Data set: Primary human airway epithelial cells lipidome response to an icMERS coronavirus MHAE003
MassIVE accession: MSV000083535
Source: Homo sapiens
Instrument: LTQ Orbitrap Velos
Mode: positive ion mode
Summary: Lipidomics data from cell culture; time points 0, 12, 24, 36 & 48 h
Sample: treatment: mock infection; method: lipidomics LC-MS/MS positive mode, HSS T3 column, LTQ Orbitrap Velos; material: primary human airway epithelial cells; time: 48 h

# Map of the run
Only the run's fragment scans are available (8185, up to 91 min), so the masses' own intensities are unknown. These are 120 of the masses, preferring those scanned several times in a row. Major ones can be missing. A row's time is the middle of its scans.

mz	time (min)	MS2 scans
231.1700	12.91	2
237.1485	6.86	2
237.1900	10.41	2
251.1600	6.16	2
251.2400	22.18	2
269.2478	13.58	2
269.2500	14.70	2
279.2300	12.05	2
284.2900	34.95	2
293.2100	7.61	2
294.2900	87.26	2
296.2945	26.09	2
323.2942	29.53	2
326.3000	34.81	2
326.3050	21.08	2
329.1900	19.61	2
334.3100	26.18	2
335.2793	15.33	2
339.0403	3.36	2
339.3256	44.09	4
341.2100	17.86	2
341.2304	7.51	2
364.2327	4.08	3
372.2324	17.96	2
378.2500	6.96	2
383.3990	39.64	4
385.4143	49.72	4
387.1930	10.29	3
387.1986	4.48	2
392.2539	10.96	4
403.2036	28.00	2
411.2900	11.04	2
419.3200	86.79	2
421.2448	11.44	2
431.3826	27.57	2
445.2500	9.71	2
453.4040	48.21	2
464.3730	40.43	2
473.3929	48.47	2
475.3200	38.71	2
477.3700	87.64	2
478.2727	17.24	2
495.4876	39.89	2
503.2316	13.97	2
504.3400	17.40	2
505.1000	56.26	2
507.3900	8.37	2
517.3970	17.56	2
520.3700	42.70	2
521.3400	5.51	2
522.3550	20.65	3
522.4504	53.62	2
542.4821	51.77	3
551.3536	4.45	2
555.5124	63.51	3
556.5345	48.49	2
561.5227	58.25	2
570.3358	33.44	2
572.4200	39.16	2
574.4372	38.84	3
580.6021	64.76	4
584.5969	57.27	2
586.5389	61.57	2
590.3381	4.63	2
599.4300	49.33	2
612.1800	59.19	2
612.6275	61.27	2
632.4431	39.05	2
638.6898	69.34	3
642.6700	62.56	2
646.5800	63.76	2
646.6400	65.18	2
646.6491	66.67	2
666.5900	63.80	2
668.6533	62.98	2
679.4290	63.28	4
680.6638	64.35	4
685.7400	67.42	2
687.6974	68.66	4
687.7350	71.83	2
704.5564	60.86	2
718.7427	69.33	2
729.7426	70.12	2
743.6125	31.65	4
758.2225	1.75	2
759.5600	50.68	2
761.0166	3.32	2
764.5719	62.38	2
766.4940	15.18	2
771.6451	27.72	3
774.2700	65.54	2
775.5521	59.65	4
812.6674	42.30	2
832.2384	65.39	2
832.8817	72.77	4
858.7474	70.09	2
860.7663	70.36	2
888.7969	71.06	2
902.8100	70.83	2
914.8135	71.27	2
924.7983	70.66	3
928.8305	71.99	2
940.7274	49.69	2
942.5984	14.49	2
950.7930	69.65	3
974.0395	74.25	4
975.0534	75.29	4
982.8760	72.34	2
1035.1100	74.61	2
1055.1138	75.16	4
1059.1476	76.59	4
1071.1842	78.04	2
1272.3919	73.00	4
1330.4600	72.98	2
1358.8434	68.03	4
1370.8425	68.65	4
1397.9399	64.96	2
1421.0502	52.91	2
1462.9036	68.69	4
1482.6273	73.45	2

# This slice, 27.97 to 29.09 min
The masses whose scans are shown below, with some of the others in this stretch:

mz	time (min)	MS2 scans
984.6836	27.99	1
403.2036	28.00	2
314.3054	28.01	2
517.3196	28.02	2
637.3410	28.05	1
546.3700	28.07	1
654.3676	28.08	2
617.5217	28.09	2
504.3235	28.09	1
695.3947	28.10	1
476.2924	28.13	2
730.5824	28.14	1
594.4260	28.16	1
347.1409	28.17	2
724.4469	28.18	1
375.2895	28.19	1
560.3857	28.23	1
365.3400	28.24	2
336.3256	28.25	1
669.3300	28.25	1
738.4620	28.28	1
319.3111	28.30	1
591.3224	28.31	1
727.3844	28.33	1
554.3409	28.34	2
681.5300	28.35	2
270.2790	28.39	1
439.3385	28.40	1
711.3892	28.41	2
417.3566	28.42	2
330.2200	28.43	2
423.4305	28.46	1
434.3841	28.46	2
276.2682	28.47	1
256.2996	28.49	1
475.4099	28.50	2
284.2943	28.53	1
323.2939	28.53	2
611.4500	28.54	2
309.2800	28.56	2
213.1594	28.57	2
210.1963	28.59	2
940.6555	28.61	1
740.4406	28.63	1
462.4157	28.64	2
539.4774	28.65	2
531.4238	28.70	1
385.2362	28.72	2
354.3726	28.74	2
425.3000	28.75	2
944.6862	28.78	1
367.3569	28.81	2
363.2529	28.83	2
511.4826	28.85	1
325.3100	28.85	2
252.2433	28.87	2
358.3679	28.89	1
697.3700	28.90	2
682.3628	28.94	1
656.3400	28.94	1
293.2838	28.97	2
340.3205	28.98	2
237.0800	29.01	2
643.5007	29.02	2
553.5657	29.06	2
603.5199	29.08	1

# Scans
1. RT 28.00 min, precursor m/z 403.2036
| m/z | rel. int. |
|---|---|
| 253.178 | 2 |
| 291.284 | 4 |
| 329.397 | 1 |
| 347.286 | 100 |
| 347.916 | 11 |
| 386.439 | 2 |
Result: Ion formula probably C23H32O4P+. A better scan would help confirm this. Much of the strong signal is not assigned to this ion.

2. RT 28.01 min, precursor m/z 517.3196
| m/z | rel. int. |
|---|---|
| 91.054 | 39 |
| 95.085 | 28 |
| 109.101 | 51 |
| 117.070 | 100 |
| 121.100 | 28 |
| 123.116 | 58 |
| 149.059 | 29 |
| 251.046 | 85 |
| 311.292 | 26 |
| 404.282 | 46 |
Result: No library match. No confident formula. By mass alone: 123.116 C9H15+, 121.100 C9H13+, 117.070 C9H9+, 109.101 C8H13+, 95.085 C7H11+, 91.054 C7H7+.

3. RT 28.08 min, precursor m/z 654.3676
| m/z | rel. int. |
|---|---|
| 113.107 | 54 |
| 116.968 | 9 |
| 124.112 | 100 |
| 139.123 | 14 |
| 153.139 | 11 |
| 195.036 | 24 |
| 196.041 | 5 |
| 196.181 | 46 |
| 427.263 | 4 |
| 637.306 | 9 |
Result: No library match. No confident formula. By mass alone: 153.139 C9H17N2+, 139.123 C8H15N2+, 124.112 C8H14N+, 113.107 C6H13N2+.

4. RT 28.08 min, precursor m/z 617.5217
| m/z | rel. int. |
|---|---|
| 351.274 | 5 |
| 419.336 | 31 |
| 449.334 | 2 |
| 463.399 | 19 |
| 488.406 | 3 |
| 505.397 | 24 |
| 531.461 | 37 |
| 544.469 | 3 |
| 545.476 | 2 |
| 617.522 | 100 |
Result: Reads as inorganic or metal-containing ion. A better scan would help confirm this.

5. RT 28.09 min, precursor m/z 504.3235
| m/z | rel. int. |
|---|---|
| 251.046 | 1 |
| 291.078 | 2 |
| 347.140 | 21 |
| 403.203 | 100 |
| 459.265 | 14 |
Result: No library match. Tentative formulas, best first: C29H47NO4P+ 0.13. Precursor loses C2H7N to 459.265.

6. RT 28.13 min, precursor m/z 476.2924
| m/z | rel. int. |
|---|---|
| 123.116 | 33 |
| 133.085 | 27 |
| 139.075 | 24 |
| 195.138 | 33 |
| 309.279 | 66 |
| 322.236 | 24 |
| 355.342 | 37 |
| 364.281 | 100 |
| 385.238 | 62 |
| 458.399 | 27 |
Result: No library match. No confident formula. By mass alone: 123.116 C9H15+.

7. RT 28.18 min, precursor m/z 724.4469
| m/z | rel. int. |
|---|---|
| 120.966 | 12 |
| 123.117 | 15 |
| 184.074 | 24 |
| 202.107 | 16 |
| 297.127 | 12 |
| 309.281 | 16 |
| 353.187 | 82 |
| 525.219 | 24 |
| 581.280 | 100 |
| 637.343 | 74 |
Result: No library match. No confident formula. By mass alone: 123.117 C9H15+.

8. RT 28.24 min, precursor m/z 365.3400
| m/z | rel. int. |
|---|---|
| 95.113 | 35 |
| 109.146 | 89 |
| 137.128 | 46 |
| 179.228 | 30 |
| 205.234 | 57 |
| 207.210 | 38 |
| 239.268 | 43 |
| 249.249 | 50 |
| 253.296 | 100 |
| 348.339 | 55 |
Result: Ion formula C24H45O2+; adduct and structure open. A better scan would help confirm this. Much of the strong signal is not assigned to this ion.

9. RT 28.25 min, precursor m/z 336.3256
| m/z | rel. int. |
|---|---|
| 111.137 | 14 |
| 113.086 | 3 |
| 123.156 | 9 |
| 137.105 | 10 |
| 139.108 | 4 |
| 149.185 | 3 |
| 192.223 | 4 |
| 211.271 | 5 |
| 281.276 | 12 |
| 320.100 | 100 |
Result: Ion formula probably C22H42NO+. A better scan would help confirm this. Much of the strong signal is not assigned to this ion.

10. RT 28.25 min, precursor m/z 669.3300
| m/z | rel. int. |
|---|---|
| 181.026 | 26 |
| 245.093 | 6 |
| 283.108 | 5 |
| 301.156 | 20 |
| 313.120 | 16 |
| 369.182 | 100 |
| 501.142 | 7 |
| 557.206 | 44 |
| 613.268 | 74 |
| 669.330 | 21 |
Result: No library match. Tentative formulas, best first: C41H46N2NaO5+ 0.15. Precursor loses C4H8 to 613.268.

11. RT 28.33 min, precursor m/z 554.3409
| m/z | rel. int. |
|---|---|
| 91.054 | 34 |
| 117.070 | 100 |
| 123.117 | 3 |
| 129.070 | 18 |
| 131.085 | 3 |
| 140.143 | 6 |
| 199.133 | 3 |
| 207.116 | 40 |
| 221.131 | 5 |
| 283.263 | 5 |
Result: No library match. Tentative formulas, best first: C26H53NO9P+ 0.10. By mass alone: 140.143 C9H18N+, 129.070 C10H9+, 117.070 C9H9+, 91.054 C7H7+.

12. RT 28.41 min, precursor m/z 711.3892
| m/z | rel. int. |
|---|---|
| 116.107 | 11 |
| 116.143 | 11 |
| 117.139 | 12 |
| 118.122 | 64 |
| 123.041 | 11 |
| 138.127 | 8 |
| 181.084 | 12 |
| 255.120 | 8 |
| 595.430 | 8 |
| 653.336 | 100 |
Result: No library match. No confident formula. By mass alone: 118.122 C6H16NO+, 117.139 C6H17N2+, 116.143 C7H18N+.

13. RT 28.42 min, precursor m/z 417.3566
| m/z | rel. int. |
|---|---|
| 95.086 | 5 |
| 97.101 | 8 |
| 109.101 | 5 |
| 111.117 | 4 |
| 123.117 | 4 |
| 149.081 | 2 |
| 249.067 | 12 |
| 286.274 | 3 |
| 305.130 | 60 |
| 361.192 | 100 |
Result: Ion formula probably C24H49O5+. Much of the strong signal is not assigned to this ion.

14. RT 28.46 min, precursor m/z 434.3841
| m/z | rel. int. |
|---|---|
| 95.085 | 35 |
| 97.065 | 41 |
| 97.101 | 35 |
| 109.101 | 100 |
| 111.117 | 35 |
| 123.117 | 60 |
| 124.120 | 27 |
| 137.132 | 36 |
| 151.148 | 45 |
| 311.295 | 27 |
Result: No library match. Tentative formulas, best first: C24H52NO5+ 0.18. By mass alone: 151.148 C11H19+, 137.132 C10H17+, 123.117 C9H15+, 111.117 C8H15+, 109.101 C8H13+, 97.101 C7H13+, 95.085 C7H11+.

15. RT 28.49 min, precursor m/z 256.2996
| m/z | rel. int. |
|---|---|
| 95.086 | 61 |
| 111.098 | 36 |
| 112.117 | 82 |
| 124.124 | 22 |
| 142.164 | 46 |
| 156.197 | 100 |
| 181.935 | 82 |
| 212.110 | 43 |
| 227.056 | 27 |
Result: Ion formula probably C17H38N+. A better scan would help confirm this. Much of the strong signal is not assigned to this ion.

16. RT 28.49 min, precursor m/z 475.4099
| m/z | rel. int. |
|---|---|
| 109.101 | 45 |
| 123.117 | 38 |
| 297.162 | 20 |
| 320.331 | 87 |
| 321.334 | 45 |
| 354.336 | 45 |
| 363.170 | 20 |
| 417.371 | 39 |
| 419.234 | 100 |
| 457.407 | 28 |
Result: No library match. No confident formula. By mass alone: 123.117 C9H15+, 109.101 C8H13+.

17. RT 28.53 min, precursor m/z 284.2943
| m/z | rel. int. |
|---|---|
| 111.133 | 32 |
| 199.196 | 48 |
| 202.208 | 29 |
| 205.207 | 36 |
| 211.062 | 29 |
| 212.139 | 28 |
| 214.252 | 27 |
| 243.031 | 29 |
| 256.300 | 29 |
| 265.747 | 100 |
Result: Ion formula C18H38NO+; adduct and structure open. Much of the strong signal is not assigned to this ion.

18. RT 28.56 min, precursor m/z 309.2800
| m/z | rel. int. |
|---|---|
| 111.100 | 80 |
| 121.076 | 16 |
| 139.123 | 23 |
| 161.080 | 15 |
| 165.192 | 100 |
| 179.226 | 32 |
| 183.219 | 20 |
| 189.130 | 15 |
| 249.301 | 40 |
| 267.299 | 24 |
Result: Ion formula probably C20H37O2+. A better scan would help confirm this. Much of the strong signal is not assigned to this ion.

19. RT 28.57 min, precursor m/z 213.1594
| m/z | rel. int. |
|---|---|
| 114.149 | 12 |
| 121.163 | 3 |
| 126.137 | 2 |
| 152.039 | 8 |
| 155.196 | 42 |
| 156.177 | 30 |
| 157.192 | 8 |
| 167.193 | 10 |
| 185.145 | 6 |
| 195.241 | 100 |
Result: Ion formula C11H21N2O2+; adduct and structure open. A better scan would help confirm this. Much of the strong signal is not assigned to this ion.

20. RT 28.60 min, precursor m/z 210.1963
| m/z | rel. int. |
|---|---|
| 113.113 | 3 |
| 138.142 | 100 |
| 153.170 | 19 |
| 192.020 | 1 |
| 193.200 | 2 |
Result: Ion formula C12H24N3+; adduct and structure open. A better scan would help confirm this. Much of the strong signal is not assigned to this ion.

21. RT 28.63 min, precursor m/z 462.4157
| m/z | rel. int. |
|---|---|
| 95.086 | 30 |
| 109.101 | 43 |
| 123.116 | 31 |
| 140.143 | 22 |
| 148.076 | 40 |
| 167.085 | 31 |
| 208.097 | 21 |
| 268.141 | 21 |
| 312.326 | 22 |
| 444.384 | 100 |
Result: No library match. No confident formula. By mass alone: 140.143 C9H18N+, 123.116 C9H15+, 109.101 C8H13+, 95.086 C7H11+.

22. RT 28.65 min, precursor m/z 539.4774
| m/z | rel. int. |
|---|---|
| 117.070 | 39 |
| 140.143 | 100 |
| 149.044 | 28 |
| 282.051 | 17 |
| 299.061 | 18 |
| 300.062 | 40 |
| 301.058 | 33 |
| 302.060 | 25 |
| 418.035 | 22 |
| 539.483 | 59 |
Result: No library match. No confident formula. By mass alone: 140.143 C9H18N+, 117.070 C9H9+.

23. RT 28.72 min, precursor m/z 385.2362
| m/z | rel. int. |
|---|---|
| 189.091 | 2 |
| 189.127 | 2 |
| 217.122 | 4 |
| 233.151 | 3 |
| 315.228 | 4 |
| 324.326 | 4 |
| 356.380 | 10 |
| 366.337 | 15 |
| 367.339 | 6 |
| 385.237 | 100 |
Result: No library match. No confident formula.

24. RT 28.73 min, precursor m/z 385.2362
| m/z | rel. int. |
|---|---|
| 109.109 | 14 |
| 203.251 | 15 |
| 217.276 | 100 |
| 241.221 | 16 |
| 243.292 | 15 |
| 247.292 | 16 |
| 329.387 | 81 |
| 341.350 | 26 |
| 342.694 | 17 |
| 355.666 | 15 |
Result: Ion formula probably C22H34NaO4+. This ion alone may not settle the call.

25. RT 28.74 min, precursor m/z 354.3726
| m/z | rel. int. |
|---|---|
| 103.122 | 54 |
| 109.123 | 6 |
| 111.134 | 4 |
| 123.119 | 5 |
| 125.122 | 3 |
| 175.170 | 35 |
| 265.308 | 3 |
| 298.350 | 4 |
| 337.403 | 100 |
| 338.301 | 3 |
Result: Ion formula probably C23H48NO+. A better scan would help confirm this. Much of the strong signal is not assigned to this ion.

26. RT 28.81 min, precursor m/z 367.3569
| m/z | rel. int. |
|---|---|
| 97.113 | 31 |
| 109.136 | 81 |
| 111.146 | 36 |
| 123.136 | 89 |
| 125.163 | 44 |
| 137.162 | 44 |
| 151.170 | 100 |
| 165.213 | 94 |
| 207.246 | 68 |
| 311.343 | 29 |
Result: Ion formula probably C24H47O2+. Much of the strong signal is not assigned to this ion.

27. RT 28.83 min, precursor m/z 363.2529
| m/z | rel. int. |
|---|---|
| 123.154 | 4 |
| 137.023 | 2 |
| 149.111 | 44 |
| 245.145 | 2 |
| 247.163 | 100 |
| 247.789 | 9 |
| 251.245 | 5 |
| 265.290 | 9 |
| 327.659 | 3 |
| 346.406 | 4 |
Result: Ion formula probably C22H35O4+. Much of the strong signal is not assigned to this ion.

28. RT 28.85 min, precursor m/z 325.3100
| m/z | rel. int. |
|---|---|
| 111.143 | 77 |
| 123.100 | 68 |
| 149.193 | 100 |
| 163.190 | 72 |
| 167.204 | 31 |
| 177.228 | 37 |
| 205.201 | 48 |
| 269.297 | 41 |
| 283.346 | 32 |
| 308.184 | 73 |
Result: Ion formula C21H41O2+; adduct and structure open. A better scan would help confirm this. Much of the strong signal is not assigned to this ion.

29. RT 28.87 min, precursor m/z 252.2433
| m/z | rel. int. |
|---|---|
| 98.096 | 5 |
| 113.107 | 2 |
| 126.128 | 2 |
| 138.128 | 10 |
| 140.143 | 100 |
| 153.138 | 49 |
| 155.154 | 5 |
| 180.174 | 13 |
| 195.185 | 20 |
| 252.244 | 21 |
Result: Likely formula C15H29N3 ([M+H]+, ion C15H30N3+).
Fragment ions: 252.244 precursor | 195.185 C12H23N2+ (loss of C3H7N) | 180.174 C12H22N+ (loss of C3H8N2) | 155.154 C9H19N2+ (loss of C6H11N) | 153.138 C9H17N2+ (loss of C6H13N) | 140.143 C9H18N+ | 138.128 C9H16N+ | 98.096 C6H12N+

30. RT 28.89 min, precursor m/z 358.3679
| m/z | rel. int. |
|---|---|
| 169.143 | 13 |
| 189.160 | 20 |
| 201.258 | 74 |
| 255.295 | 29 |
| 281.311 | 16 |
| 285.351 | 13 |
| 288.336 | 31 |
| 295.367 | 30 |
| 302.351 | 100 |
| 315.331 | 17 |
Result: Ion formula probably C22H48NO2+. Much of the strong signal is not assigned to this ion.

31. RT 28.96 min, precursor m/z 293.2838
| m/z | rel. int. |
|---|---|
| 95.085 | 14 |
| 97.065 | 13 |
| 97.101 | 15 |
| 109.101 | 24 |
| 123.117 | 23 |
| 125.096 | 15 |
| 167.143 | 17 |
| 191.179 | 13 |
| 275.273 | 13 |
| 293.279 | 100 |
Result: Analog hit: Lactobacillic acid | CCCCCCC1CC1CCCCCCCCCC(=O)O | [M+H-H2O]+ | delta +14.0157 | +CH2. 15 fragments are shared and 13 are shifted. Ion formula C20H37O+. Suggests one more CH2 (methylated form or homolog). Treat the relationship as a lead only.
Fragment ions: 275.273 C20H35+ (loss of H2O) | 191.179 C14H23+ | 167.143 C11H19O+ | 125.096 C8H13O+ | 123.117 C9H15+ | 109.101 C8H13+ | 97.101 C7H13+ | 97.065 C6H9O+ | 95.085 C7H11+

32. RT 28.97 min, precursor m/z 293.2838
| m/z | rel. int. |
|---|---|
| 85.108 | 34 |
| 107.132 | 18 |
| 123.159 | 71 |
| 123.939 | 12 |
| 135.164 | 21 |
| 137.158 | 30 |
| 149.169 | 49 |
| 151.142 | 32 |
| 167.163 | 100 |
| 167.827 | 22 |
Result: Ion formula probably C20H37O+. A better scan would help confirm this. Much of the strong signal is not assigned to this ion.

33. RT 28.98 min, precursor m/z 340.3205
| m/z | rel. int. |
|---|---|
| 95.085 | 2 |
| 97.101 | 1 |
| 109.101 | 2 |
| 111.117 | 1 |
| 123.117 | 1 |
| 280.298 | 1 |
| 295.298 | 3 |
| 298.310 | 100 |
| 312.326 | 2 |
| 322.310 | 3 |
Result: Ion formula C21H42NO2+; adduct and structure open.
Fragment ions: 298.310 C19H40NO+ (loss of C2H2O)

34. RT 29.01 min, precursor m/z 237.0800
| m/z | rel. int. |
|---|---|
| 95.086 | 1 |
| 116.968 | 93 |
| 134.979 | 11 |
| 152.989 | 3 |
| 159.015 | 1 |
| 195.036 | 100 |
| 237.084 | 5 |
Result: Reads as inorganic or metal-containing ion.

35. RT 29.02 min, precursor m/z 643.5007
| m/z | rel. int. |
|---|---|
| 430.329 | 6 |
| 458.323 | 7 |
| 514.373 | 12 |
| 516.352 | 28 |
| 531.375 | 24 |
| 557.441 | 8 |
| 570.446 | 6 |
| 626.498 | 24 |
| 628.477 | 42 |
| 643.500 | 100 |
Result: Reads as inorganic or metal-containing ion. A better scan would help confirm this.

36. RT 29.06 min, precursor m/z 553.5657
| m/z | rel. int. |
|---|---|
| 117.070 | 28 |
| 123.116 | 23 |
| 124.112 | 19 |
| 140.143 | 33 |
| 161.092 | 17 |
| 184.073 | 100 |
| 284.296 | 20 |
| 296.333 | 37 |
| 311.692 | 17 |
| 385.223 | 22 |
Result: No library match. No confident formula. By mass alone: 161.092 C6H13N2O3+, 140.143 C9H18N+, 124.112 C8H14N+, 123.116 C9H15+, 117.070 C9H9+.

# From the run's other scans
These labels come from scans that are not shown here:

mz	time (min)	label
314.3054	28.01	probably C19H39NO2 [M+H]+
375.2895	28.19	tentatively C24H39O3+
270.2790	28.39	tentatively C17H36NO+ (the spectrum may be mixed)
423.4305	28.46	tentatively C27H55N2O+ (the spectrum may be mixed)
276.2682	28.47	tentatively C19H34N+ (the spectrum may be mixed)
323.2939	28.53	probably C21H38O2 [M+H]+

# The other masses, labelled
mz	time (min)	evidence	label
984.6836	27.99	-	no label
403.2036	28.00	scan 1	tentatively C23H32O4P+ (the spectrum may be mixed)
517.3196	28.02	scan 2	no label
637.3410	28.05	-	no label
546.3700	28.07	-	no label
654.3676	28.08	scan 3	no label
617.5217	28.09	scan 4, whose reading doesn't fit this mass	no label
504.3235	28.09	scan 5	no label
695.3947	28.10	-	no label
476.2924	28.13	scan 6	no label
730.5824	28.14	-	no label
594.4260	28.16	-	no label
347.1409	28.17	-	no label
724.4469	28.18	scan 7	no label
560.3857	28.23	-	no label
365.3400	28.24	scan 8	probably C24H45O2+ (the spectrum may be mixed)
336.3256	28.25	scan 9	tentatively C22H42NO+ (the spectrum may be mixed)
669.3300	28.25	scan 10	no label
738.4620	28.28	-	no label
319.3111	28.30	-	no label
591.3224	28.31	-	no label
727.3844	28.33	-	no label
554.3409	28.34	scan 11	no label
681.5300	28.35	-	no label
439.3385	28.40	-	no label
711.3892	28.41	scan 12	no label
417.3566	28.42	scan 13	tentatively C24H49O5+ (the spectrum may be mixed)
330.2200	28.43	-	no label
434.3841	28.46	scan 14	no label
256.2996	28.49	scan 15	tentatively C17H38N+ (the spectrum may be mixed)
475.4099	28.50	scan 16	no label
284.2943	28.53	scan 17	probably C18H38NO+ (the spectrum may be mixed)
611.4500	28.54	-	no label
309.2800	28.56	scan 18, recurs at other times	tentatively C20H37O2+ (the spectrum may be mixed) (perhaps background, or a peak's tail)
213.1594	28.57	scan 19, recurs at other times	probably C11H21N2O2+ (the spectrum may be mixed) (perhaps background, or a peak's tail)
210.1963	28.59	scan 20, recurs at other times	probably C12H24N3+ (the spectrum may be mixed) (perhaps background, or a peak's tail)
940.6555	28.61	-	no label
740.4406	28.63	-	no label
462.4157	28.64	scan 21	no label
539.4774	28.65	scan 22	no label
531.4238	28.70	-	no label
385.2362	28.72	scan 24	tentatively C22H34NaO4+
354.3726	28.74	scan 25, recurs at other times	tentatively C23H48NO+ (the spectrum may be mixed) (perhaps background, or a peak's tail)
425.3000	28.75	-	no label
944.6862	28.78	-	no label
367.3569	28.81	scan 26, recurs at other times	tentatively C24H47O2+ (the spectrum may be mixed) (perhaps background, or a peak's tail)
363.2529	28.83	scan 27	tentatively C22H35O4+ (the spectrum may be mixed)
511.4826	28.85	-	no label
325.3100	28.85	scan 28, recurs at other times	probably C21H41O2+ (the spectrum may be mixed) (perhaps background, or a peak's tail)
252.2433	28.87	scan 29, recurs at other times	probably C15H29N3 [M+H]+ (perhaps background, or a peak's tail)
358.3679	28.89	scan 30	tentatively C22H48NO2+ (the spectrum may be mixed)
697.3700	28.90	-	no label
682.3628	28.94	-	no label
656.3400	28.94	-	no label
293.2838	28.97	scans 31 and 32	C20H37O+
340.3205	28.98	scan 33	C21H42NO2+
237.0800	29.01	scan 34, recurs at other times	probably an inorganic or metal-containing ion (perhaps background, or a peak's tail)
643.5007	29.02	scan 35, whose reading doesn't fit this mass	no label
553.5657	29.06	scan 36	no label
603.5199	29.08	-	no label